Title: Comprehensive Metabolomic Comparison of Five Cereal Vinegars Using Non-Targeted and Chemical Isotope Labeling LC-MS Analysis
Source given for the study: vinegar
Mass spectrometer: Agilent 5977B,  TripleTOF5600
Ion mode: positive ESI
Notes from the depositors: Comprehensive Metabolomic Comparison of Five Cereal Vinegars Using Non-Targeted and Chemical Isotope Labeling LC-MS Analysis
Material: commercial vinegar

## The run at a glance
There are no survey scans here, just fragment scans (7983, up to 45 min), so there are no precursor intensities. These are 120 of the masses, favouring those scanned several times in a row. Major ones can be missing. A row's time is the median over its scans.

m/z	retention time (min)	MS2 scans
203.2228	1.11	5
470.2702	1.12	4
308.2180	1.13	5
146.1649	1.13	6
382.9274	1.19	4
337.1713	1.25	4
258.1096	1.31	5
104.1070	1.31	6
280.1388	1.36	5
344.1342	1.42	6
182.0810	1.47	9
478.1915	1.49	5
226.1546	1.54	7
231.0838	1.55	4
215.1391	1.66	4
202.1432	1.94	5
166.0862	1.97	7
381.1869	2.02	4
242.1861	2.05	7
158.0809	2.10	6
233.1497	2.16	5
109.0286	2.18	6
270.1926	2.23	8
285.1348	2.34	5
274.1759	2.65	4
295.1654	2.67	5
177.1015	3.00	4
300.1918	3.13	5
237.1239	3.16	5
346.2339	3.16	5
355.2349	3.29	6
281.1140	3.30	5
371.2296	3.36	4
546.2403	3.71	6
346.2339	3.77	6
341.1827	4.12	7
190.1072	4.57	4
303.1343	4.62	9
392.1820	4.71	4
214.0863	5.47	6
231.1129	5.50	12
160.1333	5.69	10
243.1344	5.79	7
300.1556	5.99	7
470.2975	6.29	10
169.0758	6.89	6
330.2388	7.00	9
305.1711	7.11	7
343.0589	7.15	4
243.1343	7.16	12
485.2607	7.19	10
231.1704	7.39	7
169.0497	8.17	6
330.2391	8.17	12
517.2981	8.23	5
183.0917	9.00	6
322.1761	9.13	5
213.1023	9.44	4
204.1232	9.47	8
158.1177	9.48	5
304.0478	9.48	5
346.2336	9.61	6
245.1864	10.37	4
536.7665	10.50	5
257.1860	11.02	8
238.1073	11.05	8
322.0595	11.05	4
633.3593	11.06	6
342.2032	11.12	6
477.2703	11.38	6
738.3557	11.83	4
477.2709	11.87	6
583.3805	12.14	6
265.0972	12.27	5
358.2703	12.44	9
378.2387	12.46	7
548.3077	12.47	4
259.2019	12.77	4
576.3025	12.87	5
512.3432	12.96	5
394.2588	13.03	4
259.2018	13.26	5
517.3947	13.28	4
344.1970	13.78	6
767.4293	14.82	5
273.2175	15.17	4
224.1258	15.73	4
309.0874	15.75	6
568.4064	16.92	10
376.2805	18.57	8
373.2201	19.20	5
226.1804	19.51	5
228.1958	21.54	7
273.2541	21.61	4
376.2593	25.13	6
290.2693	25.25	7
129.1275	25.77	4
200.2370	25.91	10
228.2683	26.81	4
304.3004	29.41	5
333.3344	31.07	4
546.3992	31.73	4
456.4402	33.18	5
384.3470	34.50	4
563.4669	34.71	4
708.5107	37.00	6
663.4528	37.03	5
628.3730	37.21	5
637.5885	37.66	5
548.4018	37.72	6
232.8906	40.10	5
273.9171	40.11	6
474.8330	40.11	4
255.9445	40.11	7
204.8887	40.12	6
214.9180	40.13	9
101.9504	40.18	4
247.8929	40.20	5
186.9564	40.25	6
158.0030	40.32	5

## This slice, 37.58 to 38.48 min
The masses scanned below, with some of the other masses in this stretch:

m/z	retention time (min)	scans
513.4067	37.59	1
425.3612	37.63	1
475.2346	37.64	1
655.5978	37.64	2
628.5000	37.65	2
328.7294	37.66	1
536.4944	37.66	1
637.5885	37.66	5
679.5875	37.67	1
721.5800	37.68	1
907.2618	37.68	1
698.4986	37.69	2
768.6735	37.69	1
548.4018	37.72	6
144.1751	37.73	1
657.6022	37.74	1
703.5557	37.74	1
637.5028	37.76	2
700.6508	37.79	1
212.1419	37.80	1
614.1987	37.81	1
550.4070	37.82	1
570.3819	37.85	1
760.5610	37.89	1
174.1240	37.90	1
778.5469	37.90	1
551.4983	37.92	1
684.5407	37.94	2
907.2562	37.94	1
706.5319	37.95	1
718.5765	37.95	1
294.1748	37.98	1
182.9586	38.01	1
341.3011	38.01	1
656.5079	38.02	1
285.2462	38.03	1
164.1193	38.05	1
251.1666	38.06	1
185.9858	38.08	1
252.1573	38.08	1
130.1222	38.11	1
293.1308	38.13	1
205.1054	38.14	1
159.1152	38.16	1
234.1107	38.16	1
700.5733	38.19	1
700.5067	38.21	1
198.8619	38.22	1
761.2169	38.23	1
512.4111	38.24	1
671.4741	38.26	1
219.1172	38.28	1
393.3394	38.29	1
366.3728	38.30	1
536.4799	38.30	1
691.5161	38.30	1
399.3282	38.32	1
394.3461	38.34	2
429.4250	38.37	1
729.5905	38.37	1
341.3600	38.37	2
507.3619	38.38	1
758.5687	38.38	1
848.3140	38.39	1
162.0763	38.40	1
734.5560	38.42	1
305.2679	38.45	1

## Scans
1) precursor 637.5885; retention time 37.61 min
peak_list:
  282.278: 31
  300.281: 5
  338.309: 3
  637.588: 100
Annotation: Ion formula probably C39H77N2O4+. Estimated probability 0.66.
Peaks: 282.278 = C18H36NO+; 300.281 = C22H36+•; 637.588 = precursor

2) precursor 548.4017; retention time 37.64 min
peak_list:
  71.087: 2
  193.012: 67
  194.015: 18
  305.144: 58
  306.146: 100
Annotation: Ion formula probably C33H55O6+. The selected precursor is its M+1 isotope peak.

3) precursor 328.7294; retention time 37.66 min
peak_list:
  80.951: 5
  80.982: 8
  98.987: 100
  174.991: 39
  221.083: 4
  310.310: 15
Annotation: Likely inorganic or metal-containing ion. Estimated probability 0.80.

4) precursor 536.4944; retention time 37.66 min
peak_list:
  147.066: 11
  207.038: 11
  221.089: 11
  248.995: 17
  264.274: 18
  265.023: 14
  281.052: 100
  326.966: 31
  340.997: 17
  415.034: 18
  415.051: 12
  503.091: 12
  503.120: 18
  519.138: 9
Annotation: Likely siloxane background ion. Estimated probability 0.95.

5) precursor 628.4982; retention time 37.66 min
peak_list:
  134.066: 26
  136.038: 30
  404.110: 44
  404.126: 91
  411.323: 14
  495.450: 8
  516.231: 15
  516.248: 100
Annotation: Ion formula probably C32H70NO10+. The call may need more than this one scan.

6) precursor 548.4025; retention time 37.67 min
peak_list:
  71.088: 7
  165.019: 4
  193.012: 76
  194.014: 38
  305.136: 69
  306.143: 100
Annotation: Ion formula C33H55O6+; adduct and structure open. The selected precursor is its M+1 isotope peak.

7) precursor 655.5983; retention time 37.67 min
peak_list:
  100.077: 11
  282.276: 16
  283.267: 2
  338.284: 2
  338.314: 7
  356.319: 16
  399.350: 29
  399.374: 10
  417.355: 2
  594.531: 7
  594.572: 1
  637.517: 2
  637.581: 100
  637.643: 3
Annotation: Likely formula C39H78N2O5 ([M+H]+, ion C39H79N2O5+).

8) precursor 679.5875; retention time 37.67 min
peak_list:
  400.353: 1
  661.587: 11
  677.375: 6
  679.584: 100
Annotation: Ion formula probably C42H79O6+.

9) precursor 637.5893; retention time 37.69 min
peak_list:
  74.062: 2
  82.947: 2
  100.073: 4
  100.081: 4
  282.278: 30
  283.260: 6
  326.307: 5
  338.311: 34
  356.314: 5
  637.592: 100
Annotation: Appears at about the same time as scan 7, and the two masses fit one molecule, C39H78N2O5, as [M+H]+ there and [M+H-H2O]+ here. The ion is then C39H77N2O4+.

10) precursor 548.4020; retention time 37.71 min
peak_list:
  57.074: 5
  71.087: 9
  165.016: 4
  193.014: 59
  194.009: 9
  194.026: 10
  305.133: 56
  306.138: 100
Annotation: Ion formula C33H55O6+; adduct and structure open. The selected precursor is its M+1 isotope peak.

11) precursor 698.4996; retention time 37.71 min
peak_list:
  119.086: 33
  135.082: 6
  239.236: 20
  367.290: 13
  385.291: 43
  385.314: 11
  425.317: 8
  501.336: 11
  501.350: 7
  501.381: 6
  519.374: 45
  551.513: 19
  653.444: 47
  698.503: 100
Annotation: Neutral losses: C2H7N to 653.444. Low-mass fragments fit 135.082 C9H11O+, 119.086 C9H11+. No confident formula. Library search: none.

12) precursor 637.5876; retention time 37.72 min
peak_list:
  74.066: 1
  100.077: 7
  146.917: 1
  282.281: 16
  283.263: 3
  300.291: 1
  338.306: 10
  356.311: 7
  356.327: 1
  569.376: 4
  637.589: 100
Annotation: Elutes with scan 7, and the two masses fit one molecule, C39H78N2O5, as [M+H]+ there and [M+H-H2O]+ here. So this ion is probably C39H77N2O4+.
Peaks: 282.281 = C18H36NO+; 283.263 = C18H35O2+; 338.306 = C21H40NO2+; 637.589 = precursor
Candidates for C39H78N2O5 [M+H-H2O]+, with the chance of each: CCCCCCCCCCCCCCCC(=O)N(CCO)CC(O)CN(CCO)C(=O)CCCCCCCCCCCCCCC: 0.27; something else: 0.73

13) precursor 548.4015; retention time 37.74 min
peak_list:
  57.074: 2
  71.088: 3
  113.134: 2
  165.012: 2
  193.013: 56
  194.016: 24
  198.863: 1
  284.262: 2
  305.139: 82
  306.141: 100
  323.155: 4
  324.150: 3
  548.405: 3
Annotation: Ion formula C33H55O6+; adduct and structure open. The selected precursor is its M+1 isotope peak. Estimated probability 0.97.

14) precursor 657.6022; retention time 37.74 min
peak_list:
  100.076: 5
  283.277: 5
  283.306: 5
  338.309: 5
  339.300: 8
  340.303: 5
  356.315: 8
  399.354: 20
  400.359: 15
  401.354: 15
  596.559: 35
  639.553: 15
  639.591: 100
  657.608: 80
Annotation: Ion formula probably C39H79N2O5+. The selected precursor is its M+2 isotope peak.

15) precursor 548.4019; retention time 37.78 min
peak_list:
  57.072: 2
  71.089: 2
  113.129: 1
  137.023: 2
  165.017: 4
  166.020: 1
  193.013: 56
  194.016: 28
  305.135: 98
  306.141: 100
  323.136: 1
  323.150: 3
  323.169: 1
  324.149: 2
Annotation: Ion formula C33H55O6+; adduct and structure open. The selected precursor is its M+1 isotope peak.

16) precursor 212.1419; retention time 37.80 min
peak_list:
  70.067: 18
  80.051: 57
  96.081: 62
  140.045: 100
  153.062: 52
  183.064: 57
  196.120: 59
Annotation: Low-mass fragments fit 96.081 C6H10N+. No confident formula. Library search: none.

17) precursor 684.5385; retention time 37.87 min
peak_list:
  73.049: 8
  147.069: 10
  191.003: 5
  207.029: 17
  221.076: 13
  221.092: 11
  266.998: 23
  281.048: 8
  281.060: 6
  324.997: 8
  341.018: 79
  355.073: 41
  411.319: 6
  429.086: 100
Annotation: Likely siloxane background ion. Estimated probability 0.95.

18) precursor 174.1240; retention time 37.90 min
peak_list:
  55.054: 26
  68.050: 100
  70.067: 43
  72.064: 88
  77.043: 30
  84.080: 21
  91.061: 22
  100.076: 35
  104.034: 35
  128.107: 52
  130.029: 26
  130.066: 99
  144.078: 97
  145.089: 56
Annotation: Low-mass fragments fit 68.050 C4H6N+, 55.054 C4H7+. No confident formula. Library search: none.

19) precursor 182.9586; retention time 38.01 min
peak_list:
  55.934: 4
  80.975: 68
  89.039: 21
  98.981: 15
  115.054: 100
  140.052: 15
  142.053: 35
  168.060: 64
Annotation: No confident formula. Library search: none.

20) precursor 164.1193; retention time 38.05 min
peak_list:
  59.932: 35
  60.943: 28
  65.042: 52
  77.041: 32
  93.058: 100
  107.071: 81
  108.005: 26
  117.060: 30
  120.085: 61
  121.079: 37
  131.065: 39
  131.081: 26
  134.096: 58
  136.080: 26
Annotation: No confident formula. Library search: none.

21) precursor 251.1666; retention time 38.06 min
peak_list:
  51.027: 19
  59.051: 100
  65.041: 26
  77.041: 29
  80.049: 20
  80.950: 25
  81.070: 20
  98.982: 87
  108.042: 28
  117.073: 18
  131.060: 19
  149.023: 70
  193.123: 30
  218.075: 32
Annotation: No confident formula. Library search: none.

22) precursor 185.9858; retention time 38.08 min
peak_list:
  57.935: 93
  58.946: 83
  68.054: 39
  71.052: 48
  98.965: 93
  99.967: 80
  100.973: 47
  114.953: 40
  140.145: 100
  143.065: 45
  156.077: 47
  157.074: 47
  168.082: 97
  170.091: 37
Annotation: No confident formula. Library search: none.

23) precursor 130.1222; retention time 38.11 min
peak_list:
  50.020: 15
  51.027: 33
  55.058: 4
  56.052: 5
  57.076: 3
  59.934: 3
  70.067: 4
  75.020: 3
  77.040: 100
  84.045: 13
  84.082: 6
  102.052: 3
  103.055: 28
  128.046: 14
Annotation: Ion formula probably C7H16NO+. The call may need more than this one scan.

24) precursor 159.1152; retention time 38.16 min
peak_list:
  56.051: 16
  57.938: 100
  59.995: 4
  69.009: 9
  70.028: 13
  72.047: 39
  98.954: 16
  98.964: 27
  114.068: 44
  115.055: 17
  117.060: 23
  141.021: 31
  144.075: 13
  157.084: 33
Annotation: Low-mass fragments fit 115.055 C9H7+, 56.051 C3H6N+. No confident formula. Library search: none.

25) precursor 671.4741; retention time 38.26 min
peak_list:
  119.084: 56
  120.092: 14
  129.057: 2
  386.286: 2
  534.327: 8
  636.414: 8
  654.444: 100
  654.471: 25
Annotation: Ion formula probably C40H64NO7+. The selected precursor is its M+1 isotope peak.

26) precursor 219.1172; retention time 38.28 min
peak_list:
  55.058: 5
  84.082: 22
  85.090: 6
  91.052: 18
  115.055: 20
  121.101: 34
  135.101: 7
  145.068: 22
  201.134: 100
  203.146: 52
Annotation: Low-mass fragments fit 115.055 C9H7+, 84.082 C5H10N+. Commonly read as 84.082 (lysine or pipecolate immonium), though other structures fit. No confident formula. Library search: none.

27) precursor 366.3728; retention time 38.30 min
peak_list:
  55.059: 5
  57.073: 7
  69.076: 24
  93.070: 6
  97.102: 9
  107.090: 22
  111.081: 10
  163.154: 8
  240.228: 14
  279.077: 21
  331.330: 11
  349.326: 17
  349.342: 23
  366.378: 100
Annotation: Low-mass fragments fit 97.102 C7H13+, 93.070 C7H9+. No confident formula. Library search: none.

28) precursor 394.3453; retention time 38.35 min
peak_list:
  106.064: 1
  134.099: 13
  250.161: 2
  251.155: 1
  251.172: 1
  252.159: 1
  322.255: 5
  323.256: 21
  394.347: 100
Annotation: Ion formula probably C28H44N+. The call may need more than this one scan.

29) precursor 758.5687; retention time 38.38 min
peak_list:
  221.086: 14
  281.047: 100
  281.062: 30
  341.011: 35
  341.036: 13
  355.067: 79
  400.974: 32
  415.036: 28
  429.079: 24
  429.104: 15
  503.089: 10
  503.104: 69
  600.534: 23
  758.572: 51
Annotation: Ion formula probably C42H81NO8P+.

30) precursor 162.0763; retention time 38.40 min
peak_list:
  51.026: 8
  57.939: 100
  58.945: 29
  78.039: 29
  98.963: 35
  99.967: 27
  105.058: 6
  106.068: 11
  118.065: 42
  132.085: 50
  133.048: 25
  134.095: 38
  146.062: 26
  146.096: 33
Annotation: No confident formula. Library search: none.

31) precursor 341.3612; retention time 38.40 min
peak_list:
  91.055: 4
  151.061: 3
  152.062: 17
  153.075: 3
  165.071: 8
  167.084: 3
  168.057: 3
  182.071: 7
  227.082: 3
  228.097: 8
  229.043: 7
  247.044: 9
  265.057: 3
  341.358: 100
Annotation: Low-mass fragments fit 91.055 C7H7+. Commonly read as 91.055 (benzyl or tropylium), though other structures fit. No confident formula. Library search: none.

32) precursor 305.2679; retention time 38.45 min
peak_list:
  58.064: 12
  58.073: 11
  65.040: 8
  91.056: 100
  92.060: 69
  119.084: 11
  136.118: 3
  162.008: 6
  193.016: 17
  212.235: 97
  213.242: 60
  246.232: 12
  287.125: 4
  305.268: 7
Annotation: Low-mass fragments fit 91.056 C7H7+, 58.064 C3H8N+. Commonly read as 91.056 (benzyl or tropylium), though other structures fit. No confident formula. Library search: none.

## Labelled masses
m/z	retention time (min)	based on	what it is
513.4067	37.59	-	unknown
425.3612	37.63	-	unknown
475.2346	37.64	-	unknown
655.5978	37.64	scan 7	probably C39H78N2O5 [M+H]+
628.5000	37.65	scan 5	tentatively C32H70NO10+
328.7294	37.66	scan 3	probably an inorganic or metal-containing ion
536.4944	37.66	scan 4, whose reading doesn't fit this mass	unknown
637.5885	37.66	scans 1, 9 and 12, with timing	probably [M+H-H2O]+ of the molecule that gives 655.5978 (C39H78N2O5)
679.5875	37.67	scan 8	tentatively C42H79O6+
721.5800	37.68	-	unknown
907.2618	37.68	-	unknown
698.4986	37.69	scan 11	unknown
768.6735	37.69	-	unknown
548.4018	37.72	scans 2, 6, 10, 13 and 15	perhaps an isotope peak of C33H55O6+
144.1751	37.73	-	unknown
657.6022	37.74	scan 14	perhaps an isotope peak of C39H79N2O5+
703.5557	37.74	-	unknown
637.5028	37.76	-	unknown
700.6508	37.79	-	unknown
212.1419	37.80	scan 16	unknown
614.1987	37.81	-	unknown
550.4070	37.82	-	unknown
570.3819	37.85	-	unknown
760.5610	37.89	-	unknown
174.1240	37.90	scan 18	unknown
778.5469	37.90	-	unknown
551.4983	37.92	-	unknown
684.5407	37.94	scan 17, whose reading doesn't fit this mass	unknown
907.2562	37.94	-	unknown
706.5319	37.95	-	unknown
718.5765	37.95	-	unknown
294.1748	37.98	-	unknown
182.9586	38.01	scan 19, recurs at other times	unknown (perhaps background, or a peak's tail)
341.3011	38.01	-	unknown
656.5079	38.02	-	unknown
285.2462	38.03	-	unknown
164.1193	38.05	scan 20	unknown
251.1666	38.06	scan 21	unknown
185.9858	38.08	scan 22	unknown
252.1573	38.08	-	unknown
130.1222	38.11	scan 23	tentatively C7H16NO+
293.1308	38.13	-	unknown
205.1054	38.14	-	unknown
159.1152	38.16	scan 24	unknown
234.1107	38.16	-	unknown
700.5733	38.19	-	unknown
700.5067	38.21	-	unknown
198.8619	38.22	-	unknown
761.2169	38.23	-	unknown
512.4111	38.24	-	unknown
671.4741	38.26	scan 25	perhaps an isotope peak of C40H64NO7+
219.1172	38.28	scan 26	unknown
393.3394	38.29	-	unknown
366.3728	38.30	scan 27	unknown
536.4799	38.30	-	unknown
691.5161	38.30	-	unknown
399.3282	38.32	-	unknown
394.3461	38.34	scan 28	tentatively C28H44N+
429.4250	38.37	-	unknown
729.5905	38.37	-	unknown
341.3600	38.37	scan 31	unknown
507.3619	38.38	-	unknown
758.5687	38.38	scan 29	tentatively C42H81NO8P+
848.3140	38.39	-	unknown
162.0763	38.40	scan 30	unknown
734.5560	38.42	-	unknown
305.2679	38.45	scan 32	unknown

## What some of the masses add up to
- At 37.64 min, 2 masses probably come from one molecule, C39H78N2O5: 655.5978 [M+H]+ and 637.5885 [M+H-H2O]+.